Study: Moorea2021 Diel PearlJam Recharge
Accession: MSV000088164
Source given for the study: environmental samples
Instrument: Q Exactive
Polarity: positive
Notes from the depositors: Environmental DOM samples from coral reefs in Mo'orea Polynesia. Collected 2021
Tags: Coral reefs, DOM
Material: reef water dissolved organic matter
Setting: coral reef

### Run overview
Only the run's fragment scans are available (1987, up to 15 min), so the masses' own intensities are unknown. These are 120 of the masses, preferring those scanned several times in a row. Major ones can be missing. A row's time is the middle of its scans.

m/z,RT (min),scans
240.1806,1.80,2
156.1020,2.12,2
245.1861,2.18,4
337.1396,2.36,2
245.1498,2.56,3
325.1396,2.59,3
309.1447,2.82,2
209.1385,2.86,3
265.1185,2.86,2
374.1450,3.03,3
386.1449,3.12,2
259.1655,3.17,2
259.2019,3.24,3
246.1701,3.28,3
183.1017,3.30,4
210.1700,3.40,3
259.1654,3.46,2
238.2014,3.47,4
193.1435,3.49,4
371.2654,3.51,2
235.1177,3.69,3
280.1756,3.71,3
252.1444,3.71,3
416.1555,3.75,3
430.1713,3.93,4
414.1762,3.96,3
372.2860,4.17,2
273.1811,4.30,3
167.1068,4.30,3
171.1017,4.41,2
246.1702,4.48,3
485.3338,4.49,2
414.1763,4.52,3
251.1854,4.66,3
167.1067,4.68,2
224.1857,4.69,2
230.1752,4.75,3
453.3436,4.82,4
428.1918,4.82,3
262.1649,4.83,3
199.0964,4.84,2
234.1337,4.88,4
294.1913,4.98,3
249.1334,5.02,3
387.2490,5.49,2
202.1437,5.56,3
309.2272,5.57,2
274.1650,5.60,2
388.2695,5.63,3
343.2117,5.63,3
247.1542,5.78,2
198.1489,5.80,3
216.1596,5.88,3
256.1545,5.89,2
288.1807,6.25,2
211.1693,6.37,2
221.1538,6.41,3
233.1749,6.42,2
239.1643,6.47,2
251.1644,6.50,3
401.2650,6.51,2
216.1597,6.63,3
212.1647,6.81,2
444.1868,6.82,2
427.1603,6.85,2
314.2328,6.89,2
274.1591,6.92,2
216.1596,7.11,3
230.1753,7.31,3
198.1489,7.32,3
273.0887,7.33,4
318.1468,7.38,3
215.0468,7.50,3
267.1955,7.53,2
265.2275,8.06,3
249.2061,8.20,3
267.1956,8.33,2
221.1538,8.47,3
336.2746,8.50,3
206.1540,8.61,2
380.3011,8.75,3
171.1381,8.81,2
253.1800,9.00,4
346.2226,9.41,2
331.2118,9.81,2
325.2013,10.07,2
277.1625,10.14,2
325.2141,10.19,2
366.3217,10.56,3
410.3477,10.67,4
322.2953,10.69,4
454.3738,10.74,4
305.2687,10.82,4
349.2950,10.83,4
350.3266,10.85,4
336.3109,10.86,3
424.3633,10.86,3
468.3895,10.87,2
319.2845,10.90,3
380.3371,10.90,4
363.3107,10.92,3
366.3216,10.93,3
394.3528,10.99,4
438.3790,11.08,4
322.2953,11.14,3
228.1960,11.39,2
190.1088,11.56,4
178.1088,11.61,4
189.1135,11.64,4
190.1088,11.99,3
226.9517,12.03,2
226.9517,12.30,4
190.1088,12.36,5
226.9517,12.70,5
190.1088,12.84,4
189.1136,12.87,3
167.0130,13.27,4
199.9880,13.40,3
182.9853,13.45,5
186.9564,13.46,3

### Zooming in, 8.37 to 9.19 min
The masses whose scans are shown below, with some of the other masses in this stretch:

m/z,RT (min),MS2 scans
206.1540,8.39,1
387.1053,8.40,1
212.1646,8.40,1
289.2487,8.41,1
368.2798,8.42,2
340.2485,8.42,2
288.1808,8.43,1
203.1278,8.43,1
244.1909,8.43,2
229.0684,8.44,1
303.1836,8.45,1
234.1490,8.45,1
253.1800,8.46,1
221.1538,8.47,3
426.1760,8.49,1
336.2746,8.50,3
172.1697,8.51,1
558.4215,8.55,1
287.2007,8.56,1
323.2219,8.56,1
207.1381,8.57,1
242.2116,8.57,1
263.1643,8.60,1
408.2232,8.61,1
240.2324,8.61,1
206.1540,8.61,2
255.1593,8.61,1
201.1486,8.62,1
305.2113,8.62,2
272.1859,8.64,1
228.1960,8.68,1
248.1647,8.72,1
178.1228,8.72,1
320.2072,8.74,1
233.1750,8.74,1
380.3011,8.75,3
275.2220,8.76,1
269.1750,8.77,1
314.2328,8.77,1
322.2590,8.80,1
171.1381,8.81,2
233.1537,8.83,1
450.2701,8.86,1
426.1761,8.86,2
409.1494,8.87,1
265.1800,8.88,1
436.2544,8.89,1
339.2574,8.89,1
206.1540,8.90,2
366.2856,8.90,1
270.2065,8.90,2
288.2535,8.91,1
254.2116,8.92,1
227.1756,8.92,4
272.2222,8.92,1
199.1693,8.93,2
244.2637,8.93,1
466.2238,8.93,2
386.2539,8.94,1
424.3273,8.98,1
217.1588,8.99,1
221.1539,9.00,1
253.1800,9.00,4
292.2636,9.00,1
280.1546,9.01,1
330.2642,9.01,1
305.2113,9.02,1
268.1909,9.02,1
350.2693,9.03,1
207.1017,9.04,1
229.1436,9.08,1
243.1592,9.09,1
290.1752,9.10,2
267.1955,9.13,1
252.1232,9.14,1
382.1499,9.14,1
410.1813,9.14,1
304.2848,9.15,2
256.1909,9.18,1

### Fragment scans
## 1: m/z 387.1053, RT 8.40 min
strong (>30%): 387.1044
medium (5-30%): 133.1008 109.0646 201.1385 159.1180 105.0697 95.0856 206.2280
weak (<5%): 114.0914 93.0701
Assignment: Tentative composition C18H20NaO8+. Estimated probability 0.67.
Assigned peaks:
  93.0701: C7H9+
  95.0856: C7H11+
  105.0697: C8H9+
  109.0646: C7H9O+
  133.1008: C10H13+
  159.1180: C12H15+
  387.1044: C18H20NaO8+ (precursor)

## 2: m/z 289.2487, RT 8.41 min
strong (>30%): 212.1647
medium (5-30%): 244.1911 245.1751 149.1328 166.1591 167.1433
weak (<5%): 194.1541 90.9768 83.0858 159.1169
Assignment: Tentative composition C15H33N2O3+. Estimated probability 0.76.
Assigned peaks:
  149.1328: C11H17+
  194.1541: C12H20NO+
  212.1647: C12H22NO2+
  244.1911: C13H26NO3+ loss of C2H7N

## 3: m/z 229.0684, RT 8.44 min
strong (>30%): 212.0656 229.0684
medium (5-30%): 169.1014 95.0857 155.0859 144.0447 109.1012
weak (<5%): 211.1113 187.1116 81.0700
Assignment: Ion C14H13OS+, likely [M+H]+ of C14H12OS; structure open. Estimated probability 0.74.
Assigned peaks:
  155.0859: C12H11+ loss of C2H2OS
  169.1014: C13H13+ loss of COS
  212.0656: C14H12S+•
  229.0684: C14H13OS+ (precursor)
Structure candidates for C14H12OS [M+H]+, most likely first:
  0.16 2,8-dimethyldibenzothiophene 5-oxide, Cc1ccc2c(c1)-c1cc(C)ccc1S2=O
  0.05 2-methyl-9H-thioxanthene 10-oxide, Cc1ccc2c(c1)Cc1ccccc1S2=O
  0.03 2-methylsulfinyl-9H-fluorene, CS(=O)c1ccc2c(c1)Cc1ccccc1-2
  0.03 3,7-dimethyldibenzothiophene 5-oxide, Cc1ccc2c(c1)S(=O)c1cc(C)ccc1-2
  0.73 none of these

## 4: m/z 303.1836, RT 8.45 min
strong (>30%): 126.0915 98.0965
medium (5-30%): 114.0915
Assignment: Low-mass fragments fit 126.0915 C7H12NO+, 114.0915 C6H12NO+, 98.0965 C6H12N+. Formula candidates: C14H28N2O3P+ 0.08.

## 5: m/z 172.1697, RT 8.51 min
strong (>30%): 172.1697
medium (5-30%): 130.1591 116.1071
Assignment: Ion C10H22NO+, likely [M+H]+ of C10H21NO; structure open. Estimated probability 0.99. Likely class: Carboxylic acids and derivatives.
Assigned peaks:
  116.1071: C6H14NO+ loss of C4H8
  130.1591: C8H20N+ loss of C2H2O
  172.1697: C10H22NO+ (precursor)
Structure candidates for C10H21NO [M+H]+, most likely first:
  0.39 N,N-Dibutylacetamide, CCCCN(CCCC)C(C)=O
  0.61 none of these

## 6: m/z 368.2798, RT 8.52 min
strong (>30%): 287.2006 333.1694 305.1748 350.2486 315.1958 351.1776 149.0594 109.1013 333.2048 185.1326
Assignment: Tentative composition C21H38NO4+.

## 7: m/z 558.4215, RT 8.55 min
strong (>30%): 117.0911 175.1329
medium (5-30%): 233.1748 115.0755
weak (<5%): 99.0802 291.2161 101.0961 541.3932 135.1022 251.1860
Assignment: [M+NH4]+ of C27H56O10; best candidate, uncertain: PPG (9), CC(O)COC(C)COC(C)COC(C)COC(C)COC(C)COC(C)COC(C)COC(C)CO. Estimated probability 0.67.
Assigned peaks:
  99.0802: C6H11O+
  115.0755: C6H11O2+
  117.0911: C6H13O2+
  175.1329: C9H19O3+
  233.1748: C12H25O4+
  291.2161: C15H31O5+
Structure candidates for C27H56O10 [M+NH4]+, most likely first:
  0.67 PPG (9), CC(O)COC(C)COC(C)COC(C)COC(C)COC(C)COC(C)COC(C)COC(C)CO
  0.33 none of these

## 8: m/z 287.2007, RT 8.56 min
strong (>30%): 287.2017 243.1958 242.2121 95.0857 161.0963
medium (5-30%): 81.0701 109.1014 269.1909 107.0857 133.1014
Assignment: The ion is C19H27O2+. Estimated probability 1.00.
Assigned peaks:
  81.0701: C6H9+
  95.0857: C7H11+
  107.0857: C8H11+
  109.1014: C8H13+
  133.1014: C10H13+
  161.0963: C11H13O+
  269.1909: C19H25O+ loss of H2O
  287.2017: C19H27O2+ (precursor)

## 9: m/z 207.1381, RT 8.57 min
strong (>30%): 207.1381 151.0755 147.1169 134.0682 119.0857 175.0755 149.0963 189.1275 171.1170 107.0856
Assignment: Ion C13H19O2+, likely [M+H]+ of C13H18O2; structure open. Estimated probability 0.75.
Assigned peaks:
  107.0856: C8H11+
  119.0857: C9H11+ loss of C4H8O2
  147.1169: C11H15+ loss of C2H4O2
  149.0963: C10H13O+ loss of C3H6O
  151.0755: C9H11O2+ loss of C4H8
  171.1170: C13H15+ loss of 2 H2O
  189.1275: C13H17O+ loss of H2O
  207.1381: C13H19O2+ (precursor)

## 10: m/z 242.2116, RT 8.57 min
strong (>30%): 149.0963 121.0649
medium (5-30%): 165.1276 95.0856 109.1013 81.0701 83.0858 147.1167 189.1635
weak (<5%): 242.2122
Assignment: The ion is C14H28NO2+. Much of the strong signal is not assigned to this ion.

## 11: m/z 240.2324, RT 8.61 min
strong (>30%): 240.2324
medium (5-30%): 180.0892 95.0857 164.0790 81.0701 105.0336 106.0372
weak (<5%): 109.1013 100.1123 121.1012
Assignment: The ion is C15H30NO+.

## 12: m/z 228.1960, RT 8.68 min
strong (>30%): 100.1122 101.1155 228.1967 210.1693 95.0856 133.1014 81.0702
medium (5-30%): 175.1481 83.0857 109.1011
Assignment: Ion C13H26NO2+, likely [M+H]+ of C13H25NO2; structure open. Estimated probability 0.88.
Assigned peaks:
  81.0702: C6H9+
  83.0857: C6H11+
  95.0856: C7H11+
  100.1122: C6H14N+
  109.1011: C8H13+
  133.1014: C10H13+
  175.1481: C13H19+ loss of 2 H2O + NH3
  228.1967: C13H26NO2+ (precursor)

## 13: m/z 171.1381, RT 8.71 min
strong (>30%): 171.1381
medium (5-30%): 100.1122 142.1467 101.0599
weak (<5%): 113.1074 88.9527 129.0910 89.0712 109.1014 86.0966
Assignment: Ion C10H19O2+, likely [M+H]+ of C10H18O2; structure open.

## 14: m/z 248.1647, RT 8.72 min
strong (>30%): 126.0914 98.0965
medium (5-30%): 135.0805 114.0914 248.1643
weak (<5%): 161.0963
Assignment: The ion is C15H22NO2+. Estimated probability 0.99.
Assigned peaks:
  98.0965: C6H12N+
  114.0914: C6H12NO+
  126.0914: C7H12NO+
  135.0805: C9H11O+
  248.1643: C15H22NO2+ (precursor)

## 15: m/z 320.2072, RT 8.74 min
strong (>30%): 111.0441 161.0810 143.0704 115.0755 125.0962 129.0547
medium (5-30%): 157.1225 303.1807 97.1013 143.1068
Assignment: The ion is C15H30NO6+. Estimated probability 1.00.
Assigned peaks:
  97.1013: C7H13+
  111.0441: C6H7O2+
  115.0755: C6H11O2+
  125.0962: C8H13O+
  129.0547: C6H9O3+
  143.0704: C7H11O3+
  143.1068: C8H15O2+
  157.1225: C9H17O2+
  161.0810: C7H13O4+
  303.1807: C15H27O6+ loss of NH3

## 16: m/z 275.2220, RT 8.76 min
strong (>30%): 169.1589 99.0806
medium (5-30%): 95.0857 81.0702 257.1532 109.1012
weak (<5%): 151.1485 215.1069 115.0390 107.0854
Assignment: Ion C15H31O4+, likely [M+H]+ of C15H30O4; structure open. Estimated probability 0.90.
Assigned peaks:
  81.0702: C6H9+
  95.0857: C7H11+
  99.0806: C6H11O+
  109.1012: C8H13+
  169.1589: C11H21O+

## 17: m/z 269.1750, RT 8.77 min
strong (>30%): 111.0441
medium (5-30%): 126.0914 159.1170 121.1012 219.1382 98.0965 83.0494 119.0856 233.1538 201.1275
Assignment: Ion C15H25O4+, likely [M+H]+ of C15H24O4; structure open. Estimated probability 0.74.
Assigned peaks:
  83.0494: C5H7O+
  111.0441: C6H7O2+
  119.0856: C9H11+
  121.1012: C9H13+
  159.1170: C12H15+
  201.1275: C14H17O+
  219.1382: C14H19O2+
  233.1538: C15H21O2+ loss of 2 H2O

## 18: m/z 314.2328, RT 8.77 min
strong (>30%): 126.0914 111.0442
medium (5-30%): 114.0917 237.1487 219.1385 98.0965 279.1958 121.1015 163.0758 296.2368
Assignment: The ion is C17H32NO4+. Estimated probability 0.91.
Assigned peaks:
  111.0442: C6H7O2+
  121.1015: C9H13+
  163.0758: C10H11O2+
  219.1385: C14H19O2+
  237.1487: C14H21O3+
  279.1958: C17H27O3+ loss of H2O + NH3

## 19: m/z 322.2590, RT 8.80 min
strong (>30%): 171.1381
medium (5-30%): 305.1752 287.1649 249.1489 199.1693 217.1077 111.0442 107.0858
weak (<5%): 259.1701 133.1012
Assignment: Ion C16H36NO5+, likely [M+NH4]+ of C16H32O5; structure open. A better scan would help confirm this. Estimated probability 0.82.
Assigned peaks:
  107.0858: C8H11+
  111.0442: C6H7O2+
  133.1012: C10H13+
  171.1381: C10H19O2+
Structure candidates for C16H32O5 [M+NH4]+, most likely first:
  0.22 2-[2-(2-ethoxyethoxy)ethoxy]ethyl octanoate, CCCCCCCC(=O)OCCOCCOCCOCC
  0.78 none of these

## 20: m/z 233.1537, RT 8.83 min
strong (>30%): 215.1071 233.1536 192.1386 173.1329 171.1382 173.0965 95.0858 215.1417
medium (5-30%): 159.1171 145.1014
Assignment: The ion is C15H21O2+. Estimated probability 1.00.
Assigned peaks:
  95.0858: C7H11+
  145.1014: C11H13+ loss of C4H8O2
  159.1171: C12H15+ loss of C3H6O2
  173.0965: C12H13O+ loss of C3H8O
  173.1329: C13H17+ loss of C2H4O2
  233.1536: C15H21O2+ (precursor)

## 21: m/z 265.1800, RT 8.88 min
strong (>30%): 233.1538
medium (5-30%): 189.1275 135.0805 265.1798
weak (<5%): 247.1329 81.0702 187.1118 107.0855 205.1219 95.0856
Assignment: The ion is C16H25O3+. Estimated probability 1.00.
Assigned peaks:
  135.0805: C9H11O+
  189.1275: C13H17O+ loss of C3H8O2
  233.1538: C15H21O2+ loss of CH4O
  265.1798: C16H25O3+ (precursor)

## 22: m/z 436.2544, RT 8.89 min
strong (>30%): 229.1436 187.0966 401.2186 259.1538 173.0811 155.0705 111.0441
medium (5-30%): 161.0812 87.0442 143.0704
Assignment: Ion C20H38NO9+, likely [M+NH4]+ of C20H34O9; structure open. Estimated probability 0.98.
Assigned peaks:
  87.0442: C4H7O2+
  111.0441: C6H7O2+
  143.0704: C7H11O3+
  155.0705: C8H11O3+
  161.0812: C7H13O4+
  173.0811: C8H13O4+
  187.0966: C9H15O4+
  229.1436: C12H21O4+
  259.1538: C13H23O5+
  401.2186: C20H33O8+ loss of H2O + NH3

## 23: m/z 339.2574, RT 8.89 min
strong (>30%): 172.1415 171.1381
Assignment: Tentative composition C16H36NO6+. What was isolated is the M+1 isotope of that ion.

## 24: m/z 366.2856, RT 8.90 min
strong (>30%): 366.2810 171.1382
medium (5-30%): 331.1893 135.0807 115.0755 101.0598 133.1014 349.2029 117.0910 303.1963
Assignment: Low-mass fragments fit 135.0807 C9H11O+, 133.1014 C10H13+, 117.0910 C6H13O2+, 115.0755 C6H11O2+, 101.0598 C5H9O2+. Formula candidates: C18H40NO6+ 0.28.

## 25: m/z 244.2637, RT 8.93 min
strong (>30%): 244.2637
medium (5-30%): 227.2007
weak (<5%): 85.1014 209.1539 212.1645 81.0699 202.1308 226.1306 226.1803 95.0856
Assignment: Low-mass fragments fit 85.1014 C6H13+.

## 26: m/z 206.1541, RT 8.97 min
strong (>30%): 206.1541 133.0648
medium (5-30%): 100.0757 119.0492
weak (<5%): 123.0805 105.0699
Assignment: Ion C13H20NO+, likely [M+H]+ of C13H19NO; structure open. Estimated probability 0.99.
Assigned peaks:
  100.0757: C5H10NO+
  119.0492: C8H7O+ loss of C5H13N
  133.0648: C9H9O+ loss of C4H11N
  206.1541: C13H20NO+ (precursor)

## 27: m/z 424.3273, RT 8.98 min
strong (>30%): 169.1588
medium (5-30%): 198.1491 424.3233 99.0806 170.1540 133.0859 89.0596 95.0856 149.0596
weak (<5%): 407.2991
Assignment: The ion is C21H46NO7+. Estimated probability 0.98. Likely class: Organooxygen compounds.
Assigned peaks:
  89.0596: C4H9O2+
  95.0856: C7H11+
  99.0806: C6H11O+
  133.0859: C6H13O3+
  149.0596: C9H9O2+
  169.1588: C11H21O+
  170.1540: C10H20NO+
  198.1491: C11H20NO2+
  424.3233: C21H46NO7+ (precursor)

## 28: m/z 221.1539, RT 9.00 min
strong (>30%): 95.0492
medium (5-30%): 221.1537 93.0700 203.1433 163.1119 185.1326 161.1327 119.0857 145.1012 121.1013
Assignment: The ion is C14H21O2+. Estimated probability 1.00.
Assigned peaks:
  93.0700: C7H9+
  95.0492: C6H7O+
  119.0857: C9H11+
  121.1013: C9H13+
  145.1012: C11H13+ loss of C3H8O2
  161.1327: C12H17+ loss of C2H4O2
  163.1119: C11H15O+ loss of C3H6O
  185.1326: C14H17+ loss of 2 H2O
  203.1433: C14H19O+ loss of H2O
  221.1537: C14H21O2+ (precursor)

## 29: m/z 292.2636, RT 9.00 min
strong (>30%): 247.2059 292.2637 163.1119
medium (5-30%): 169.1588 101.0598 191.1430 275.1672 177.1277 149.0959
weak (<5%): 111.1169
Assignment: The ion is C19H34NO+. Estimated probability 0.99.
Assigned peaks:
  111.1169: C8H15+
  149.0959: C10H13O+
  163.1119: C11H15O+
  169.1588: C11H21O+
  177.1277: C12H17O+
  191.1430: C13H19O+
  247.2059: C17H27O+ loss of C2H7N
  292.2637: C19H34NO+ (precursor)

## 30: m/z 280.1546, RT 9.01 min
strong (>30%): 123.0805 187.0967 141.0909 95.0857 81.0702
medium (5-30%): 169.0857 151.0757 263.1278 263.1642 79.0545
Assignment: The ion is C15H22NO4+. Estimated probability 1.00.
Assigned peaks:
  79.0545: C6H7+
  81.0702: C6H9+
  95.0857: C7H11+
  123.0805: C8H11O+
  141.0909: C8H13O2+
  151.0757: C9H11O2+
  169.0857: C9H13O3+
  187.0967: C9H15O4+ loss of C6H7N
  263.1278: C15H19O4+ loss of NH3

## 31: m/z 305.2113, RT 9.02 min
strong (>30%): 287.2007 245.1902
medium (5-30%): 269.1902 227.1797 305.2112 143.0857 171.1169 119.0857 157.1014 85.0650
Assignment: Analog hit: hydroxyprogesterone | CC(=O)C1(O)CCC2C3CCC4=CC(=O)CCC4(C)C3CCC21C | [M+H]+ | delta -26.0157 | -C2H2. Ion C19H29O3+, neutral C19H28O3. The formula is firmer than the structure.
Assigned peaks:
  119.0857: C9H11+
  157.1014: C12H13+
  171.1169: C13H15+
  227.1797: C17H23+ loss of C2H6O3
  245.1902: C17H25O+ loss of C2H4O2
  269.1902: C19H25O+ loss of 2 H2O
  287.2007: C19H27O2+ loss of H2O
  305.2112: C19H29O3+ (precursor)

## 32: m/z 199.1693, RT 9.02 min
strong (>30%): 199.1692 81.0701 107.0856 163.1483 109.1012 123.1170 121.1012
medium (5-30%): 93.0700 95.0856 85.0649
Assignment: The ion is C12H23O2+. Estimated probability 1.00.
Assigned peaks:
  81.0701: C6H9+
  85.0649: C5H9O+
  93.0700: C7H9+
  95.0856: C7H11+
  107.0856: C8H11+
  109.1012: C8H13+ loss of C4H10O2
  121.1012: C9H13+
  123.1170: C9H15+ loss of C3H8O2
  163.1483: C12H19+ loss of 2 H2O
  199.1692: C12H23O2+ (precursor)

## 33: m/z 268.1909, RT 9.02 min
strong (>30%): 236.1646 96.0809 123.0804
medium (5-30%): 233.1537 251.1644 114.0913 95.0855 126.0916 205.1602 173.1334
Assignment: The ion is C15H26NO3+. Estimated probability 1.00.
Assigned peaks:
  95.0855: C7H11+
  96.0809: C6H10N+
  114.0913: C6H12NO+
  123.0804: C8H11O+
  126.0916: C7H12NO+
  173.1334: C13H17+
  233.1537: C15H21O2+ loss of H2O + NH3
  236.1646: C14H22NO2+ loss of CH4O
  251.1644: C15H23O3+ loss of NH3

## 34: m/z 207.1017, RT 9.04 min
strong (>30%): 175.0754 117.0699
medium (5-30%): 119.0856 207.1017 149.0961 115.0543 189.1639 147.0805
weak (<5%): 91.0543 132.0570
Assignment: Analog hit: Sinapyl alcohol | COc1cc(C=CCO)cc(OC)c1O | [M+H-H2O]+ | delta +14.0157 | +CH2. Ion formula C12H15O3+. Treat the relationship as a lead only.
Assigned peaks:
  91.0543: C7H7+
  115.0543: C9H7+ loss of C3H8O3
  117.0699: C9H9+ loss of C3H6O3
  119.0856: C9H11+ loss of C3H4O3
  147.0805: C10H11O+ loss of C2H4O2
  175.0754: C11H11O2+ loss of CH4O
  207.1017: C12H15O3+ (precursor)

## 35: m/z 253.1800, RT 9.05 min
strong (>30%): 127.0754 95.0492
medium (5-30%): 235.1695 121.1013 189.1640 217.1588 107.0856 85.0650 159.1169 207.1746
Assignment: The ion is C15H25O3+. Estimated probability 1.00.
Assigned peaks:
  85.0650: C5H9O+
  95.0492: C6H7O+
  107.0856: C8H11+
  121.1013: C9H13+
  127.0754: C7H11O2+
  159.1169: C12H15+
  189.1640: C14H21+ loss of CH2O2 + H2O
  207.1746: C14H23O+ loss of CH2O2
  217.1588: C15H21O+ loss of 2 H2O
  235.1695: C15H23O2+ loss of H2O

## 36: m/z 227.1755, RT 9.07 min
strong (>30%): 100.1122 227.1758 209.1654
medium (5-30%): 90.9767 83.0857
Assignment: The ion is C12H23N2O2+. Estimated probability 1.00.
Assigned peaks:
  83.0857: C6H11+
  100.1122: C6H14N+
  209.1654: C12H21N2O+ loss of H2O
  227.1758: C12H23N2O2+ (precursor)

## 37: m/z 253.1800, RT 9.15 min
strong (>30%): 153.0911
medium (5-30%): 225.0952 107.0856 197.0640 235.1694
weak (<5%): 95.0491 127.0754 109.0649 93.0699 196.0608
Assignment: The ion is C15H25O3+. Estimated probability 1.00.
Assigned peaks:
  93.0699: C7H9+
  95.0491: C6H7O+
  107.0856: C8H11+
  109.0649: C7H9O+
  127.0754: C7H11O2+
  153.0911: C9H13O2+
  235.1694: C15H23O2+ loss of H2O

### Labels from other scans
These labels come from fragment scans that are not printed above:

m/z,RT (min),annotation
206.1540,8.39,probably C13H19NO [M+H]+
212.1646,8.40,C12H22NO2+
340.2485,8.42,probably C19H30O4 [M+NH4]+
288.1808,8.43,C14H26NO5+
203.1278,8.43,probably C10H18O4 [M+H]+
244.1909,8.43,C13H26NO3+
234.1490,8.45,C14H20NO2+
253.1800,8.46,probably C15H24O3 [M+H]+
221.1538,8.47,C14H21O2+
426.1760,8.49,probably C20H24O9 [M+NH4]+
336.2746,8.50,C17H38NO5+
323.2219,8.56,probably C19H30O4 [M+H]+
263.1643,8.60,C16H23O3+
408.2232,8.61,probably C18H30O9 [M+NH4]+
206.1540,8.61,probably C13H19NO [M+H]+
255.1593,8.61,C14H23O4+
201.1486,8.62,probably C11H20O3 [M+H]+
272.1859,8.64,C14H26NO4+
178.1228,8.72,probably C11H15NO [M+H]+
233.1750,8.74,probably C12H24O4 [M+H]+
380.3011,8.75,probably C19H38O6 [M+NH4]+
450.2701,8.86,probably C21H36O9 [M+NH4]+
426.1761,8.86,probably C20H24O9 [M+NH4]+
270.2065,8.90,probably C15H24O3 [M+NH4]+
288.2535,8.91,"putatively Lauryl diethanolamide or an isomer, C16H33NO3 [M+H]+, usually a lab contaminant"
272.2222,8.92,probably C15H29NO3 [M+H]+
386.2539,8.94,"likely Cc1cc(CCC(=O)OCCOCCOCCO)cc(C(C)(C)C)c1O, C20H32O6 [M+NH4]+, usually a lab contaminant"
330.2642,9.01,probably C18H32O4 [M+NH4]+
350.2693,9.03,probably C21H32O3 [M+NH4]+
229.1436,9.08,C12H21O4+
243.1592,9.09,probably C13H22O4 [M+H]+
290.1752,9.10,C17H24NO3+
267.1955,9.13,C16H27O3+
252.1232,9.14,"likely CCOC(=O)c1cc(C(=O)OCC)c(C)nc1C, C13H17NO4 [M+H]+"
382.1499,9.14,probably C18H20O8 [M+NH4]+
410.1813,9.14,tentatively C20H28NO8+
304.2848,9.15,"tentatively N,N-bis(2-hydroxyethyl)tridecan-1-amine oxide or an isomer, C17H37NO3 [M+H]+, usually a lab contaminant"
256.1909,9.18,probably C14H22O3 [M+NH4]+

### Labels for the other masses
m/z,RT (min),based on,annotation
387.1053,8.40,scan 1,tentatively C18H20NaO8+
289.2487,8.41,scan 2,tentatively C15H33N2O3+
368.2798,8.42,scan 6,tentatively C21H38NO4+
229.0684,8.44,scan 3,probably C14H12OS [M+H]+
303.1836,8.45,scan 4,no label
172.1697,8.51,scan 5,probably C10H21NO [M+H]+
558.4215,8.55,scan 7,"tentatively PPG (9), C27H56O10 [M+NH4]+, usually a lab contaminant"
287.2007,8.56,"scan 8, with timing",probably [M+H-2H2O]+ of the molecule that gives 323.2219 (C19H30O4)
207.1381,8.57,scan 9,probably C13H18O2 [M+H]+
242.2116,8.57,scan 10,probably C14H28NO2+ (the spectrum may be mixed)
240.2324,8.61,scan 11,probably C15H30NO+
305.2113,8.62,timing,probably [M+H-H2O]+ of the molecule that gives 323.2219 (C19H30O4)
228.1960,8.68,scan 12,probably C13H25NO2 [M+H]+
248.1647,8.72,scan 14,C15H22NO2+
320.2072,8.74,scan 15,C15H30NO6+
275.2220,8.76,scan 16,probably C15H30O4 [M+H]+
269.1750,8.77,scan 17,probably C15H24O4 [M+H]+
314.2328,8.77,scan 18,C17H32NO4+
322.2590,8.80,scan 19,probably C16H32O5 [M+NH4]+
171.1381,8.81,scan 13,probably C10H18O2 [M+H]+
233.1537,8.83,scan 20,C15H21O2+
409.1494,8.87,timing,probably [M+H]+ of the molecule that gives 426.1761 (C20H24O9)
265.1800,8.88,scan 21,C16H25O3+
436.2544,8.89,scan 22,probably C20H34O9 [M+NH4]+
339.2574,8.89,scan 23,perhaps an isotope peak of C16H36NO6+
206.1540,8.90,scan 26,probably C13H19NO [M+H]+
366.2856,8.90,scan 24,no label
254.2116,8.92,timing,probably [M+H-H2O]+ of the molecule that gives 272.2222 (C15H29NO3)
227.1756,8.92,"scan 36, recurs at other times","C12H23N2O2+ (perhaps background, or a peak's tail)"
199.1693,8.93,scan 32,C12H23O2+
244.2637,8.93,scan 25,no label
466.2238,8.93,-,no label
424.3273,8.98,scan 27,C21H46NO7+
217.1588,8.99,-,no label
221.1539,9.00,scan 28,C14H21O2+
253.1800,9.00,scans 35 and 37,C15H25O3+
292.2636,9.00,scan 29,C19H34NO+
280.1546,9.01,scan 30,C15H22NO4+
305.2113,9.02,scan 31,probably C19H28O3 [M+H]+
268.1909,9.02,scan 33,C15H26NO3+
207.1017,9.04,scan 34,C12H15O3+

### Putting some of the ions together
- At 8.56 min, 3 masses probably come from one molecule, C19H30O4: 323.2219 [M+H]+, 305.2113 [M+H-H2O]+ and 287.2007 [M+H-2H2O]+.
- At 8.86 min, 2 masses probably come from one molecule, C20H24O9: 426.1761 [M+NH4]+ and 409.1494 [M+H]+.
- At 8.92 min, 2 masses probably come from one molecule, C15H29NO3: 272.2222 [M+H]+ and 254.2116 [M+H-H2O]+.